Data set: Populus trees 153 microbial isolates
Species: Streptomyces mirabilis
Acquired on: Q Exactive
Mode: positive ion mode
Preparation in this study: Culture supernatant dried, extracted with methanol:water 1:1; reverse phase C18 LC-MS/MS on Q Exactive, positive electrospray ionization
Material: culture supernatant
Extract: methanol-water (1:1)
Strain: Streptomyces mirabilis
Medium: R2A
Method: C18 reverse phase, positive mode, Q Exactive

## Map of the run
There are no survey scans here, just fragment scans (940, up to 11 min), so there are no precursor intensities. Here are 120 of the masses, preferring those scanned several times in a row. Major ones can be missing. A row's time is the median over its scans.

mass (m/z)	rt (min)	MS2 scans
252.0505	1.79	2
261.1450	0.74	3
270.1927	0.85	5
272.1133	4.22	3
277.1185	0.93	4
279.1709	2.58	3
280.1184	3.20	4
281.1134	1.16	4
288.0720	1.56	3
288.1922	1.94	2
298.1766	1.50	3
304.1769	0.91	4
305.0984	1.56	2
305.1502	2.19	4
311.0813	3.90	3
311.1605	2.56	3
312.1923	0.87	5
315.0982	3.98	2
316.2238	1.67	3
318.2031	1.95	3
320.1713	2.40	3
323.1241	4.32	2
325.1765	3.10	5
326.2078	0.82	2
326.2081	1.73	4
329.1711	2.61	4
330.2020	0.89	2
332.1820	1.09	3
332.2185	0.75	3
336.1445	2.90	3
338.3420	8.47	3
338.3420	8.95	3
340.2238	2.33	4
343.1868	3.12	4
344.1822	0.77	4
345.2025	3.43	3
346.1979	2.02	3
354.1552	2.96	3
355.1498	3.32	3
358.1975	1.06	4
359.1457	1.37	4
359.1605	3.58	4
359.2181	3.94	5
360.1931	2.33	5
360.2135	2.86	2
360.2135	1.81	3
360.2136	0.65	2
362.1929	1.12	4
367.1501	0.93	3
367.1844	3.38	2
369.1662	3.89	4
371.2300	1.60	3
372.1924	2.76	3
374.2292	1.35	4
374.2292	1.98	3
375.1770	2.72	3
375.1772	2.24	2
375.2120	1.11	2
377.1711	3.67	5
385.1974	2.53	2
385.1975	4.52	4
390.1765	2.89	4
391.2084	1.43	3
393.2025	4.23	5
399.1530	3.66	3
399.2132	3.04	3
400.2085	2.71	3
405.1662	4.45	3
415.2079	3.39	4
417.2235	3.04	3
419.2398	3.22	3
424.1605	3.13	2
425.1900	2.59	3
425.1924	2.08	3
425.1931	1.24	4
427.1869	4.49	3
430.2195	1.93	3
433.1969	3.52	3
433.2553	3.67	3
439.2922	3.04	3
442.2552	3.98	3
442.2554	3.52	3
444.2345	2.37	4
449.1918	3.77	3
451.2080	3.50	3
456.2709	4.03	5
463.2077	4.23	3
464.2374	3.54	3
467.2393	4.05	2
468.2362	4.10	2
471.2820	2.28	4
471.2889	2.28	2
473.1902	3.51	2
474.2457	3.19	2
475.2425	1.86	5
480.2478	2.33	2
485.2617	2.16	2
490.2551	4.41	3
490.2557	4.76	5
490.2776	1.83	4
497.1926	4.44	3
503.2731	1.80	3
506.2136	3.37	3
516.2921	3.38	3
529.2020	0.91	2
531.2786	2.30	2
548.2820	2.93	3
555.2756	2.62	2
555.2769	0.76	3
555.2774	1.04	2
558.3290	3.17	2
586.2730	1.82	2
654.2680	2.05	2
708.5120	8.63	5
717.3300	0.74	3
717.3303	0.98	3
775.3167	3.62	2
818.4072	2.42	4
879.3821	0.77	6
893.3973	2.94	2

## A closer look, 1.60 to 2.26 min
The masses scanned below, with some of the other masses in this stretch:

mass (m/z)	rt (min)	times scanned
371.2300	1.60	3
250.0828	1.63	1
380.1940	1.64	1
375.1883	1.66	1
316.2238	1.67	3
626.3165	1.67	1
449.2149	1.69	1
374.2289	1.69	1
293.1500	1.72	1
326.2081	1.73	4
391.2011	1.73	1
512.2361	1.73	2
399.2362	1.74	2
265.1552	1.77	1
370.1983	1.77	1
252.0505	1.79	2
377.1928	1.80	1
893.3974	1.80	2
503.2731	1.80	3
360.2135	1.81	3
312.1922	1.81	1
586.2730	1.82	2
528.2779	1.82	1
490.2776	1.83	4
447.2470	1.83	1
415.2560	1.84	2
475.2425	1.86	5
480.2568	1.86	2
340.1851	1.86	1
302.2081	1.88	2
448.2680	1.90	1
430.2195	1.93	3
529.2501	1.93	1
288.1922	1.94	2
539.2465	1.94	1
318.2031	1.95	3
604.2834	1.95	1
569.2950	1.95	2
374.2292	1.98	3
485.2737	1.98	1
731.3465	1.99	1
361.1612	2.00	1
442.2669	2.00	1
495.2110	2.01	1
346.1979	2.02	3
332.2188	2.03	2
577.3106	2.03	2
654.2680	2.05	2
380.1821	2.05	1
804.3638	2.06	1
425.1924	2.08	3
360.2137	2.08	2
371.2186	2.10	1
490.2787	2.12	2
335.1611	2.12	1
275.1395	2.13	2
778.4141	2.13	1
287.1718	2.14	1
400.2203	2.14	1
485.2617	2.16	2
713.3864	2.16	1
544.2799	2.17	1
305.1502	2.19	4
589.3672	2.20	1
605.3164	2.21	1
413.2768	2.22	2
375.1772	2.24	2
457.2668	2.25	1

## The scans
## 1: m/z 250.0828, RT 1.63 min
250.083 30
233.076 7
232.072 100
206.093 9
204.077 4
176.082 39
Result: Likely formula C11H11N3O4 ([M+H]+, ion C11H12N3O4+).
Fragment ions:
- 250.083 = precursor
- 232.072 = C11H10N3O3+ loss of H2O
- 206.093 = C10H12N3O2+ loss of CO2
- 204.077 = C10H10N3O2+ loss of CH2O2
- 176.082 = C9H10N3O+ loss of C2H2O3

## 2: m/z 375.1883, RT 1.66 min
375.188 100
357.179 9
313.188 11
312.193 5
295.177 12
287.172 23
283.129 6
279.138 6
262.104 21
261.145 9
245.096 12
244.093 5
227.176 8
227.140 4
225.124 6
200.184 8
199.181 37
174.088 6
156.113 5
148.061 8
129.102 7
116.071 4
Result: Likely formula C15H26N4O7 ([M+H]+, ion C15H27N4O7+).
Fragment ions:
- 375.188 = precursor
- 357.179 = C15H25N4O6+ loss of H2O
- 313.188 = C14H25N4O4+ loss of CH2O3
- 295.177 = C14H23N4O3+ loss of CH4O4
- 287.172 = C12H23N4O4+ loss of C3H4O3
- 283.129 = C13H19N2O5+ loss of C2H8N2O2
- 262.104 = C9H16N3O6+
- 261.145 = C11H21N2O5+
- 244.093 = C9H14N3O5+
- 227.176 = C12H23N2O2+
- 227.140 = C11H19N2O3+
- 225.124 = C11H17N2O3+
- 199.181 = C11H23N2O+
- 174.088 = C6H12N3O3+
- 156.113 = C7H14N3O+
- 148.061 = C5H10NO4+
- 129.102 = C6H13N2O+
- 116.071 = C5H10NO2+

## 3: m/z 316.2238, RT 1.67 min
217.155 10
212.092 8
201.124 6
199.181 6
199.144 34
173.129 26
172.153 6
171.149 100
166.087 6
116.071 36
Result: Likely formula C15H29N3O4 ([M+H]+, ion C15H30N3O4+).
Chance of each structure for C15H29N3O4 [M+H]+:
- CC(C)C(N)C(=O)NC(C(=O)NC(C(=O)O)C(C)C)C(C)C (0.46)
- none of these (0.54)
Fragment ions:
- 217.155 = C10H21N2O3+ loss of C5H9NO
- 201.124 = C9H17N2O3+
- 199.181 = C11H23N2O+
- 199.144 = C10H19N2O2+
- 173.129 = C8H17N2O2+
- 171.149 = C9H19N2O+
- 166.087 = C9H12NO2+
- 116.071 = C5H10NO2+

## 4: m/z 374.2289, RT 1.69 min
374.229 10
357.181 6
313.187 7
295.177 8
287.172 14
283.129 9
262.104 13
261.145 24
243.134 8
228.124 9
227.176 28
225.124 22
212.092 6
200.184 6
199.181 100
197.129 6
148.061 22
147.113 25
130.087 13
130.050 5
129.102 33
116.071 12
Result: Likely formula C17H31N3O6 ([M+H]+, ion C17H32N3O6+).
Fragment ions:
- 374.229 = precursor
- 262.104 = C9H16N3O6+
- 261.145 = C11H21N2O5+
- 243.134 = C11H19N2O4+
- 228.124 = C11H18NO4+
- 227.176 = C12H23N2O2+
- 225.124 = C11H17N2O3+
- 212.092 = C10H14NO4+
- 199.181 = C11H23N2O+
- 197.129 = C10H17N2O2+
- 148.061 = C5H10NO4+
- 147.113 = C6H15N2O2+
- 130.087 = C6H12NO2+
- 130.050 = C5H8NO3+
- 129.102 = C6H13N2O+
- 116.071 = C5H10NO2+

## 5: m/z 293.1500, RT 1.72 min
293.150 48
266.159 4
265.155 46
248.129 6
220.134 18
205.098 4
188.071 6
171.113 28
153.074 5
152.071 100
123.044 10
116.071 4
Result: Likely formula C15H20N2O4 ([M+H]+, ion C15H21N2O4+).
Chance of each structure for C15H20N2O4 [M+H]+:
- CC(C)CC1NC(=O)C(Cc2ccc(O)c(O)c2)NC1=O (in silico) (0.21)
- none of these (0.79)
Fragment ions:
- 293.150 = precursor
- 265.155 = C14H21N2O3+ loss of CO
- 248.129 = C14H18NO3+ loss of CH3NO
- 220.134 = C13H18NO2+ loss of C2H3NO2
- 205.098 = C11H13N2O2+ loss of C4H8O2
- 188.071 = C11H10NO2+
- 171.113 = C8H15N2O2+
- 152.071 = C8H10NO2+
- 123.044 = C7H7O2+
- 116.071 = C5H10NO2+

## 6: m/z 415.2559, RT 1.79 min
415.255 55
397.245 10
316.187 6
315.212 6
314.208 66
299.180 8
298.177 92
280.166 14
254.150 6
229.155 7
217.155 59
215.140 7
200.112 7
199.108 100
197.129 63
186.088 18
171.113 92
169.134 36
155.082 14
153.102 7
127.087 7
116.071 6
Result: Likely formula C19H34N4O6 ([M+H]+, ion C19H35N4O6+). Class: Polypeptides.
Chance of each structure for C19H34N4O6 [M+H]+:
- CC(C)C(NC(=O)C(NC(=O)C1CCCN1C(=O)C(N)C(C)O)C(C)C)C(=O)O (in silico) (0.18)
- none of these (0.82)
Fragment ions:
- 415.255 = precursor
- 397.245 = C19H33N4O5+ loss of H2O
- 316.187 = C14H26N3O5+ loss of C5H9NO
- 314.208 = C15H28N3O4+
- 298.177 = C14H24N3O4+
- 280.166 = C14H22N3O3+
- 254.150 = C12H20N3O3+
- 229.155 = C11H21N2O3+
- 217.155 = C10H21N2O3+
- 215.140 = C10H19N2O3+
- 199.108 = C9H15N2O3+
- 197.129 = C10H17N2O2+
- 186.088 = C7H12N3O3+
- 171.113 = C8H15N2O2+
- 169.134 = C9H17N2O+
- 155.082 = C7H11N2O2+
- 153.102 = C8H13N2O+
- 127.087 = C6H11N2O+
- 116.071 = C5H10NO2+

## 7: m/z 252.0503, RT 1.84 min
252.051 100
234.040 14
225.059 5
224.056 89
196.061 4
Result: Ion formula probably C11H10NO6+.
Fragment ions:
- 252.051 = precursor
- 234.040 = C11H8NO5+ loss of H2O
- 224.056 = C10H10NO5+ loss of CO
- 196.061 = C9H10NO4+ loss of C2O2

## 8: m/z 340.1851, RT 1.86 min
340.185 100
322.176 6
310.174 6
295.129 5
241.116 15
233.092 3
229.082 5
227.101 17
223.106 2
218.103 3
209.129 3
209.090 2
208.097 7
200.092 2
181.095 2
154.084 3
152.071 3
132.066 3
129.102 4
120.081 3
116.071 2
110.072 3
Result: Likely formula C14H27N3O5 ([M+Na]+, ion C14H27N3NaO5+).
Fragment ions:
- 340.185 = precursor
- 310.174 = C13H25N3NaO4+ loss of CH2O
- 241.116 = C9H18N2NaO4+ loss of C5H9NO
- 229.082 = C9H13N2O5+
- 227.101 = C8H16N2NaO4+
- 223.106 = C9H16N2NaO3+
- 218.103 = C9H16NO5+
- 209.129 = C11H17N2O2+
- 209.090 = C8H14N2NaO3+
- 208.097 = C11H14NO3+
- 200.092 = C9H14NO4+
- 181.095 = C7H14N2NaO2+
- 154.084 = C6H13NNaO2+
- 152.071 = C8H10NO2+
- 132.066 = C5H10NO3+
- 129.102 = C6H13N2O+
- 116.071 = C5H10NO2+
- 110.072 = C5H8N3+

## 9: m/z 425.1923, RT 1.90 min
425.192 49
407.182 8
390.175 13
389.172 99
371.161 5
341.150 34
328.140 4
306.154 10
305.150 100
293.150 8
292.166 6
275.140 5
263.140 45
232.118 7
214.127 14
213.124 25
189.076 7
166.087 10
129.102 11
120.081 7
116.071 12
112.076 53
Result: Likely formula C20H28N2O8 ([M+H]+, ion C20H29N2O8+).
Fragment ions:
- 425.192 = precursor
- 407.182 = C20H27N2O7+ loss of H2O
- 389.172 = C20H25N2O6+ loss of 2 H2O
- 371.161 = C20H23N2O5+ loss of 3 H2O
- 341.150 = C19H21N2O4+
- 328.140 = C15H22NO7+ loss of C5H7NO
- 305.150 = C16H21N2O4+
- 293.150 = C15H21N2O4+
- 275.140 = C15H19N2O3+
- 263.140 = C14H19N2O3+
- 232.118 = C10H18NO5+
- 213.124 = C10H17N2O3+
- 189.076 = C8H13O5+
- 166.087 = C9H12NO2+
- 129.102 = C6H13N2O+
- 116.071 = C5H10NO2+
- 112.076 = C6H10NO+

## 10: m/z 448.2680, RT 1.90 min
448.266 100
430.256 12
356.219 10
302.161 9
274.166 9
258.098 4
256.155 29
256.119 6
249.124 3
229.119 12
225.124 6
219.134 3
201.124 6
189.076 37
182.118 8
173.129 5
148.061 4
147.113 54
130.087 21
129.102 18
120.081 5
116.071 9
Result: Ion formula probably C20H38N3O8+.
Fragment ions:
- 448.266 = precursor
- 430.256 = C20H36N3O7+ loss of H2O
- 356.219 = C17H30N3O5+ loss of C3H8O3
- 302.161 = C14H24NO6+
- 274.166 = C13H24NO5+
- 258.098 = C11H16NO6+
- 256.155 = C13H22NO4+
- 256.119 = C12H18NO5+
- 229.119 = C10H17N2O4+
- 225.124 = C11H17N2O3+
- 219.134 = C9H19N2O4+
- 201.124 = C9H17N2O3+
- 189.076 = C8H13O5+
- 182.118 = C10H16NO2+
- 173.129 = C8H17N2O2+
- 148.061 = C5H10NO4+
- 147.113 = C6H15N2O2+
- 130.087 = C6H12NO2+
- 129.102 = C6H13N2O+
- 116.071 = C5H10NO2+

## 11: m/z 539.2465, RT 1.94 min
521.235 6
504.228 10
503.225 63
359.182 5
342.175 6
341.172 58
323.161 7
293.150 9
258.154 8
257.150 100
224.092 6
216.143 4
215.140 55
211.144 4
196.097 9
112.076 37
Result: Likely formula C22H38N2O13 ([M+H]+, ion C22H39N2O13+).
Fragment ions:
- 521.235 = C22H37N2O12+ loss of H2O
- 503.225 = C22H35N2O11+ loss of 2 H2O
- 359.182 = C16H27N2O7+
- 341.172 = C16H25N2O6+
- 293.150 = C15H21N2O4+
- 257.150 = C12H21N2O4+
- 224.092 = C11H14NO4+
- 215.140 = C10H19N2O3+
- 211.144 = C11H19N2O2+
- 196.097 = C10H14NO3+
- 112.076 = C6H10NO+

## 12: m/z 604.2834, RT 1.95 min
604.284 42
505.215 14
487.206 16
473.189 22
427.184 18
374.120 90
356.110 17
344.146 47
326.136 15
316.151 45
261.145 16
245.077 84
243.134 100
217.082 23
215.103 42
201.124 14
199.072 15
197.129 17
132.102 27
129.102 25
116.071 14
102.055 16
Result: Likely formula C25H41N5O12 ([M+H]+, ion C25H42N5O12+). Class: Carboxylic acids and derivatives.
Fragment ions:
- 604.284 = precursor
- 505.215 = C20H33N4O11+ loss of C5H9NO
- 473.189 = C19H29N4O10+
- 374.120 = C14H20N3O9+
- 356.110 = C14H18N3O8+
- 344.146 = C14H22N3O7+
- 326.136 = C14H20N3O6+
- 316.151 = C13H22N3O6+
- 261.145 = C11H21N2O5+
- 245.077 = C9H13N2O6+
- 243.134 = C11H19N2O4+
- 217.082 = C8H13N2O5+
- 215.103 = C9H15N2O4+
- 201.124 = C9H17N2O3+
- 199.072 = C8H11N2O4+
- 197.129 = C10H17N2O2+
- 132.102 = C6H14NO2+
- 129.102 = C6H13N2O+
- 116.071 = C5H10NO2+
- 102.055 = C4H8NO2+

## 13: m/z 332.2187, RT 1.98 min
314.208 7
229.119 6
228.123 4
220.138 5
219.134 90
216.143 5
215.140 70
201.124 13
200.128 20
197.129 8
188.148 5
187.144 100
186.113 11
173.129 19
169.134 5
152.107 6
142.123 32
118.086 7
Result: Likely formula C15H29N3O5 ([M+H]+, ion C15H30N3O5+). Class: Polypeptides.
Chance of each structure for C15H29N3O5 [M+H]+:
- Leu-Thr-Val, CC(C)CC(N)C(=O)NC(C(=O)NC(C(=O)O)C(C)C)C(C)O (0.18)
- Ile-Thr-Val, CCC(C)C(N)C(=O)NC(C(=O)NC(C(=O)O)C(C)C)C(C)O (0.09)
- none of these (0.73)
Fragment ions:
- 314.208 = C15H28N3O4+ loss of H2O
- 229.119 = C10H17N2O4+
- 228.123 = C11H18NO4+
- 219.134 = C9H19N2O4+
- 215.140 = C10H19N2O3+
- 201.124 = C9H17N2O3+
- 200.128 = C10H18NO3+
- 197.129 = C10H17N2O2+
- 187.144 = C9H19N2O2+
- 186.113 = C9H16NO3+
- 173.129 = C8H17N2O2+
- 169.134 = C9H17N2O+
- 152.107 = C9H14NO+
- 142.123 = C8H16NO+
- 118.086 = C5H12NO2+

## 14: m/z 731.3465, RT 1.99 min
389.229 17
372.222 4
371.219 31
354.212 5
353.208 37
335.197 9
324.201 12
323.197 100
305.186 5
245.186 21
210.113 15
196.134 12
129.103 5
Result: Small ions: 129.103 C6H13N2O+. Formula candidates: C30H55N2O18+ 0.10. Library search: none.

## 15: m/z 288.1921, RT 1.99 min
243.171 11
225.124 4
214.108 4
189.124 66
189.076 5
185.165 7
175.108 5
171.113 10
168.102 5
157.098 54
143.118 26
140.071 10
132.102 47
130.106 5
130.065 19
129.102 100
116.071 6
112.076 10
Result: Likely formula C13H25N3O4 ([M+H]+, ion C13H26N3O4+). Class: Polypeptides.
Chance of each structure for C13H25N3O4 [M+H]+:
- Val-Gly-Ile, CCC(C)C(NC(=O)CNC(=O)C(N)C(C)C)C(=O)O (0.16)
- Val-Gly-Leu, CC(C)CC(NC(=O)CNC(=O)C(N)C(C)C)C(=O)O (0.04)
- none of these (0.80)
Fragment ions:
- 243.171 = C12H23N2O3+ loss of CH3NO
- 225.124 = C11H17N2O3+
- 214.108 = C10H16NO4+ loss of C3H10N2
- 189.124 = C8H17N2O3+ loss of C5H9NO
- 185.165 = C10H21N2O+
- 175.108 = C7H15N2O3+
- 171.113 = C8H15N2O2+
- 168.102 = C9H14NO2+
- 157.098 = C7H13N2O2+
- 143.118 = C7H15N2O+
- 140.071 = C7H10NO2+
- 132.102 = C6H14NO2+
- 130.065 = C9H8N+
- 129.102 = C6H13N2O+
- 116.071 = C5H10NO2+
- 112.076 = C6H10NO+

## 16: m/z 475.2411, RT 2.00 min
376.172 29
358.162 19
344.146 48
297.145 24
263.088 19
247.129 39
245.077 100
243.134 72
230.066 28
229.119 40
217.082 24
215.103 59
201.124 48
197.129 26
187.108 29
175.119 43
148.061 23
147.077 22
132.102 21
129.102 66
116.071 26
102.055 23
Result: Likely formula C20H34N4O9 ([M+H]+, ion C20H35N4O9+). Class: Polypeptides.
Fragment ions:
- 376.172 = C15H26N3O8+ loss of C5H9NO
- 358.162 = C15H24N3O7+
- 344.146 = C14H22N3O7+
- 297.145 = C14H21N2O5+
- 263.088 = C9H15N2O7+
- 247.129 = C10H19N2O5+
- 245.077 = C9H13N2O6+
- 243.134 = C11H19N2O4+
- 230.066 = C9H12NO6+
- 229.119 = C10H17N2O4+
- 217.082 = C8H13N2O5+
- 215.103 = C9H15N2O4+
- 201.124 = C9H17N2O3+
- 197.129 = C10H17N2O2+
- 187.108 = C8H15N2O3+
- 175.119 = C6H15N4O2+
- 148.061 = C5H10NO4+
- 147.077 = C5H11N2O3+
- 132.102 = C6H14NO2+
- 129.102 = C6H13N2O+
- 116.071 = C5H10NO2+
- 102.055 = C4H8NO2+

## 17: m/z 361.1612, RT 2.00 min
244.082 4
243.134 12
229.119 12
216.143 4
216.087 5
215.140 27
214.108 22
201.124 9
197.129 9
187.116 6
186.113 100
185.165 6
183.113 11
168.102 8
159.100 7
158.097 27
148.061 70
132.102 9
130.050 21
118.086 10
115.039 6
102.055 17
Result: Likely formula C15H24N2O8 ([M+H]+, ion C15H25N2O8+). Class: Carboxylic acids and derivatives.
Fragment ions:
- 244.082 = C10H14NO6+
- 243.134 = C11H19N2O4+
- 229.119 = C10H17N2O4+
- 216.087 = C9H14NO5+
- 215.140 = C10H19N2O3+
- 214.108 = C10H16NO4+
- 201.124 = C9H17N2O3+
- 197.129 = C10H17N2O2+
- 186.113 = C9H16NO3+
- 185.165 = C10H21N2O+
- 183.113 = C9H15N2O2+
- 168.102 = C9H14NO2+
- 158.097 = C11H12N+
- 148.061 = C5H10NO4+
- 132.102 = C6H14NO2+
- 130.050 = C5H8NO3+
- 118.086 = C5H12NO2+
- 115.039 = C5H7O3+
- 102.055 = C4H8NO2+

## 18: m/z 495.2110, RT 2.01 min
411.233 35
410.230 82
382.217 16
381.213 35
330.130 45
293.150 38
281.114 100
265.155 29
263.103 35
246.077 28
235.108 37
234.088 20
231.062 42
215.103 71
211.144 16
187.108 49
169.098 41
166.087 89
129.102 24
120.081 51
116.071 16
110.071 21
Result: Likely formula C22H30N4O9 ([M+H]+, ion C22H31N4O9+). Class: Polypeptides.
Chance of each structure for C22H30N4O9 [M+H]+:
- CC(C)C(N)C(=O)NC(CC(=O)O)C(=O)NC(CC(=O)O)C(=O)NC(Cc1ccccc1)C(=O)O (in silico) (0.16)
- none of these (0.84)
Fragment ions:
- 381.213 = C18H29N4O5+
- 330.130 = C13H20N3O7+
- 293.150 = C15H21N2O4+
- 281.114 = C13H17N2O5+
- 265.155 = C14H21N2O3+
- 263.103 = C13H15N2O4+
- 246.077 = C13H12NO4+
- 235.108 = C12H15N2O3+
- 234.088 = C11H12N3O3+
- 231.062 = C8H11N2O6+
- 215.103 = C9H15N2O4+
- 211.144 = C11H19N2O2+
- 187.108 = C8H15N2O3+
- 169.098 = C8H13N2O2+
- 166.087 = C9H12NO2+
- 129.102 = C6H13N2O+
- 116.071 = C5H10NO2+
- 110.071 = C5H8N3+

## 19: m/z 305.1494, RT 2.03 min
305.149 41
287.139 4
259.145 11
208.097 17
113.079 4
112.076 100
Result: Ion formula C16H21N2O4+; adduct and structure open. Class: Carboxylic acids and derivatives. May be an in-source fragment.
Fragment ions:
- 305.149 = precursor
- 287.139 = C16H19N2O3+ loss of H2O
- 259.145 = C15H19N2O2+ loss of CH2O2
- 208.097 = C11H14NO3+ loss of C5H7NO
- 112.076 = C6H10NO+

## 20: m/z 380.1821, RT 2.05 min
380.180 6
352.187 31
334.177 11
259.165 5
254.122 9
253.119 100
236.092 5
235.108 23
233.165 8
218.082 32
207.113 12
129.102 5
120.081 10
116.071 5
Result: Likely formula C18H25N3O6 ([M+H]+, ion C18H26N3O6+).
Fragment ions:
- 380.180 = precursor
- 352.187 = C17H26N3O5+ loss of CO
- 334.177 = C17H24N3O4+ loss of CH2O2
- 259.165 = C12H23N2O4+
- 253.119 = C12H17N2O4+
- 236.092 = C12H14NO4+
- 235.108 = C12H15N2O3+
- 233.165 = C14H21N2O+
- 218.082 = C12H12NO3+
- 207.113 = C11H15N2O2+
- 129.102 = C6H13N2O+
- 116.071 = C5H10NO2+

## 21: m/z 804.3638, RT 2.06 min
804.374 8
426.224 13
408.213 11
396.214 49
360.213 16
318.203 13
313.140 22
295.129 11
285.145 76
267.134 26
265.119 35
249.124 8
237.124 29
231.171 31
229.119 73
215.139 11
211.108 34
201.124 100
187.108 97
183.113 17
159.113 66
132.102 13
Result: Small ions: 159.113 C7H15N2O2+, 132.102 C6H14NO2+. Formula: undetermined. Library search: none.

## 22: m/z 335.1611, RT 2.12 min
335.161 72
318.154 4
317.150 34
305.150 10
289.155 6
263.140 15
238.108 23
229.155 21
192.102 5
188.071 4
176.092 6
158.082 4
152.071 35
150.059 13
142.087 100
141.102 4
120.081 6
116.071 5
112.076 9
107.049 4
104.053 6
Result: Likely formula C17H22N2O5 ([M+H]+, ion C17H23N2O5+). Class: Carboxylic acids and derivatives.
Fragment ions:
- 335.161 = precursor
- 317.150 = C17H21N2O4+ loss of H2O
- 305.150 = C16H21N2O4+ loss of CH2O
- 289.155 = C16H21N2O3+ loss of CH2O2
- 263.140 = C14H19N2O3+ loss of C3H4O2
- 238.108 = C12H16NO4+ loss of C5H7NO
- 192.102 = C11H14NO2+
- 188.071 = C11H10NO2+
- 176.092 = C7H14NO4+
- 158.082 = C7H12NO3+
- 152.071 = C8H10NO2+
- 142.087 = C7H12NO2+
- 141.102 = C7H13N2O+
- 116.071 = C5H10NO2+
- 112.076 = C6H10NO+
- 107.049 = C7H7O+

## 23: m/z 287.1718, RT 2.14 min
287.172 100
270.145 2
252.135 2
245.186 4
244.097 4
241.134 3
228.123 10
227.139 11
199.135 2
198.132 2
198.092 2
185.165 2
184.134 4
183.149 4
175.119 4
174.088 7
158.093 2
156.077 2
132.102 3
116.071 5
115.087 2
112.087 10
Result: Likely formula C12H22N4O4 ([M+H]+, ion C12H23N4O4+). Class: Carboxylic acids and derivatives.
Fragment ions:
- 287.172 = precursor
- 270.145 = C12H20N3O4+ loss of NH3
- 252.135 = C12H18N3O3+ loss of H2O + NH3
- 228.123 = C11H18NO4+ loss of CH5N3
- 227.139 = C11H19N2O3+ loss of CH4N2O
- 185.165 = C10H21N2O+
- 184.134 = C10H18NO2+
- 183.149 = C10H19N2O+
- 175.119 = C6H15N4O2+
- 174.088 = C6H12N3O3+
- 158.093 = C6H12N3O2+
- 156.077 = C6H10N3O2+
- 132.102 = C6H14NO2+
- 116.071 = C5H10NO2+
- 115.087 = C5H11N2O+
- 112.087 = C5H10N3+

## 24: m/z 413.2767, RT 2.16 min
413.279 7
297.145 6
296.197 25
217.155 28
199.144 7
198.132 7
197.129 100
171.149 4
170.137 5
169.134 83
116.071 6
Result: Likely formula C20H36N4O5 ([M+H]+, ion C20H37N4O5+). Class: Polypeptides.
Chance of each structure for C20H36N4O5 [M+H]+:
- CC(C)C(NC(=O)C(NC(=O)C(NC(=O)C1CCCN1)C(C)C)C(C)C)C(=O)O (in silico) (0.19)
- none of these (0.81)
Fragment ions:
- 413.279 = precursor
- 297.145 = C14H21N2O5+
- 296.197 = C15H26N3O3+
- 217.155 = C10H21N2O3+
- 199.144 = C10H19N2O2+
- 197.129 = C10H17N2O2+
- 171.149 = C9H19N2O+
- 169.134 = C9H17N2O+
- 116.071 = C5H10NO2+

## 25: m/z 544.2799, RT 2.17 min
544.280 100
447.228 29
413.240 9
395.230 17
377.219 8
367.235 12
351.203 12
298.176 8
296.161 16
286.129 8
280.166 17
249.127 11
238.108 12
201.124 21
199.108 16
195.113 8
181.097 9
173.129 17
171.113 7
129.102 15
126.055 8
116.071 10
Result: Likely formula C24H41N5O7S ([M+H]+, ion C24H42N5O7S+). Class: Polypeptides.
Chance of each structure for C24H41N5O7S [M+H]+:
- CSCCC(NC(=O)C(NC(=O)C(NC(=O)C1CCCN1C(=O)C1CCCN1)C(C)O)C(C)C)C(=O)O (in silico) (0.17)
- none of these (0.83)
Fragment ions:
- 544.280 = precursor
- 447.228 = C19H35N4O6S+ loss of C5H7NO
- 413.240 = C19H33N4O6+
- 395.230 = C19H31N4O5+
- 377.219 = C19H29N4O4+
- 367.235 = C18H31N4O4+
- 351.203 = C17H27N4O4+
- 298.176 = C14H24N3O4+
- 296.161 = C14H22N3O4+
- 286.129 = C13H20NO6+
- 280.166 = C14H22N3O3+
- 238.108 = C12H16NO4+
- 201.124 = C9H17N2O3+
- 199.108 = C9H15N2O3+
- 195.113 = C10H15N2O2+
- 181.097 = C9H13N2O2+
- 173.129 = C8H17N2O2+
- 171.113 = C8H15N2O2+
- 129.102 = C6H13N2O+
- 126.055 = C6H8NO2+
- 116.071 = C5H10NO2+

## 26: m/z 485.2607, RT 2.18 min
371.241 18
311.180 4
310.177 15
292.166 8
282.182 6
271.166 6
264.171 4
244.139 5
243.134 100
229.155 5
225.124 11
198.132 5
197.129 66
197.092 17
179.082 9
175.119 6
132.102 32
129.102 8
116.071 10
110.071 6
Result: Ion formula C22H37N4O8+; adduct and structure open.
Fragment ions:
- 371.241 = C18H33N3O5+•
- 310.177 = C15H24N3O4+
- 292.166 = C15H22N3O3+
- 282.182 = C14H24N3O3+
- 271.166 = C13H23N2O4+
- 264.171 = C14H22N3O2+
- 243.134 = C11H19N2O4+
- 229.155 = C11H21N2O3+
- 225.124 = C11H17N2O3+
- 197.129 = C10H17N2O2+
- 197.092 = C9H13N2O3+
- 179.082 = C9H11N2O2+
- 175.119 = C6H15N4O2+
- 132.102 = C6H14NO2+
- 129.102 = C6H13N2O+
- 116.071 = C5H10NO2+
- 110.071 = C5H8N3+

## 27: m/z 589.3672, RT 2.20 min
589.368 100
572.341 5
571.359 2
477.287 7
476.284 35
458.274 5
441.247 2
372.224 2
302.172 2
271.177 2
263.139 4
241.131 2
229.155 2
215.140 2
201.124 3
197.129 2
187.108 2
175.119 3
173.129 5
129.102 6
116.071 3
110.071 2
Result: Likely formula C25H48N8O8 ([M+H]+, ion C25H49N8O8+).
Fragment ions:
- 589.368 = precursor
- 572.341 = C25H46N7O8+ loss of NH3
- 571.359 = C25H47N8O7+ loss of H2O
- 476.284 = C19H38N7O7+
- 441.247 = C19H33N6O6+
- 372.224 = C16H30N5O5+
- 271.177 = C12H23N4O3+
- 263.139 = C14H19N2O3+
- 241.131 = C10H17N4O3+
- 229.155 = C11H21N2O3+
- 215.140 = C10H19N2O3+
- 201.124 = C9H17N2O3+
- 197.129 = C10H17N2O2+
- 187.108 = C8H15N2O3+
- 175.119 = C6H15N4O2+
- 173.129 = C8H17N2O2+
- 129.102 = C6H13N2O+
- 116.071 = C5H10NO2+
- 110.071 = C5H8N3+

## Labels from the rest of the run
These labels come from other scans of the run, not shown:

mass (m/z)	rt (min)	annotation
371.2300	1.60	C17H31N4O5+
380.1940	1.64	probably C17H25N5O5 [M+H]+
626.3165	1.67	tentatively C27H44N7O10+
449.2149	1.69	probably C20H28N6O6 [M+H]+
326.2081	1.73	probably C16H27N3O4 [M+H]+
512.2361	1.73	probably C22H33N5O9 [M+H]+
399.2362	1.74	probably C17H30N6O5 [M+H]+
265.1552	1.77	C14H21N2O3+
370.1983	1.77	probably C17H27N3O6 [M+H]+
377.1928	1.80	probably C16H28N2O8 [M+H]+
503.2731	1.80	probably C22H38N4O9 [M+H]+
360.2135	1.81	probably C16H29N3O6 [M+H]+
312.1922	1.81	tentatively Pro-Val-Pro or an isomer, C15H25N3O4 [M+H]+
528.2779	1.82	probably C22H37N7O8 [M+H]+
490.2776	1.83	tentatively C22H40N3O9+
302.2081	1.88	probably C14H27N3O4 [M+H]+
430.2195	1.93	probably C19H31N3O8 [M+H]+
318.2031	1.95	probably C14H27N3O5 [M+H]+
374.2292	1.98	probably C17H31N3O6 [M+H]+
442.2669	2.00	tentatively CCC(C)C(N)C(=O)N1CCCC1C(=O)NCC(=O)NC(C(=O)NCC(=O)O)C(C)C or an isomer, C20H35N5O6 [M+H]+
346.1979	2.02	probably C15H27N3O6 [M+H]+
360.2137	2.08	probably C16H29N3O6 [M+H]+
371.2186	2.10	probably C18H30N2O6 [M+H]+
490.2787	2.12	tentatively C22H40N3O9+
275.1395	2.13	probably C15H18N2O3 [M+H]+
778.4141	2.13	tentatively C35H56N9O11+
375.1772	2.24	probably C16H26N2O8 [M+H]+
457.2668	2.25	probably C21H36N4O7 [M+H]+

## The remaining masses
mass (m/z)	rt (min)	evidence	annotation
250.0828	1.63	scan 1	probably C11H11N3O4 [M+H]+
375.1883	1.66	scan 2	probably C15H26N4O7 [M+H]+
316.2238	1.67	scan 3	probably C15H29N3O4 [M+H]+
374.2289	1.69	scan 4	probably C17H31N3O6 [M+H]+
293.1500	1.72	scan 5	probably C15H20N2O4 [M+H]+
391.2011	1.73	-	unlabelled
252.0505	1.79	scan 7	tentatively C11H10NO6+
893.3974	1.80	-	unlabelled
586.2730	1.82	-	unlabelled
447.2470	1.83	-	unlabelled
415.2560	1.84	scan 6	probably C19H34N4O6 [M+H]+
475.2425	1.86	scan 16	probably C20H34N4O9 [M+H]+
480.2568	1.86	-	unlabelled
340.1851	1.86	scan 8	probably C14H27N3O5 [M+Na]+
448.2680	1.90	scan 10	tentatively C20H38N3O8+
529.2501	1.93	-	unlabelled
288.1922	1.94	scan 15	probably C13H25N3O4 [M+H]+
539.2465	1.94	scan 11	probably C22H38N2O13 [M+H]+
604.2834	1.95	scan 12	probably C25H41N5O12 [M+H]+
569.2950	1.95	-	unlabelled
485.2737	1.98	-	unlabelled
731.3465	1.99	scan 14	unlabelled
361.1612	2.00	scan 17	probably C15H24N2O8 [M+H]+
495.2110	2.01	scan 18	probably C22H30N4O9 [M+H]+
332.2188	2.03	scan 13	probably C15H29N3O5 [M+H]+
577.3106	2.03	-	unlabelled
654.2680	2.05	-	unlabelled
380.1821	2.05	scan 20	probably C18H25N3O6 [M+H]+
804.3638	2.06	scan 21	unlabelled
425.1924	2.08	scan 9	probably C20H28N2O8 [M+H]+
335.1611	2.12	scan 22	probably C17H22N2O5 [M+H]+
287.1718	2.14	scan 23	probably C12H22N4O4 [M+H]+
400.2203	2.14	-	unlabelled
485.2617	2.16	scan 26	C22H37N4O8+
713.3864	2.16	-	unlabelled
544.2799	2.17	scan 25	probably C24H41N5O7S [M+H]+
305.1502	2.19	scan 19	C16H21N2O4+
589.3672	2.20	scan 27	probably C25H48N8O8 [M+H]+
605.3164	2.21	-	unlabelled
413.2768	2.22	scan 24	probably C20H36N4O5 [M+H]+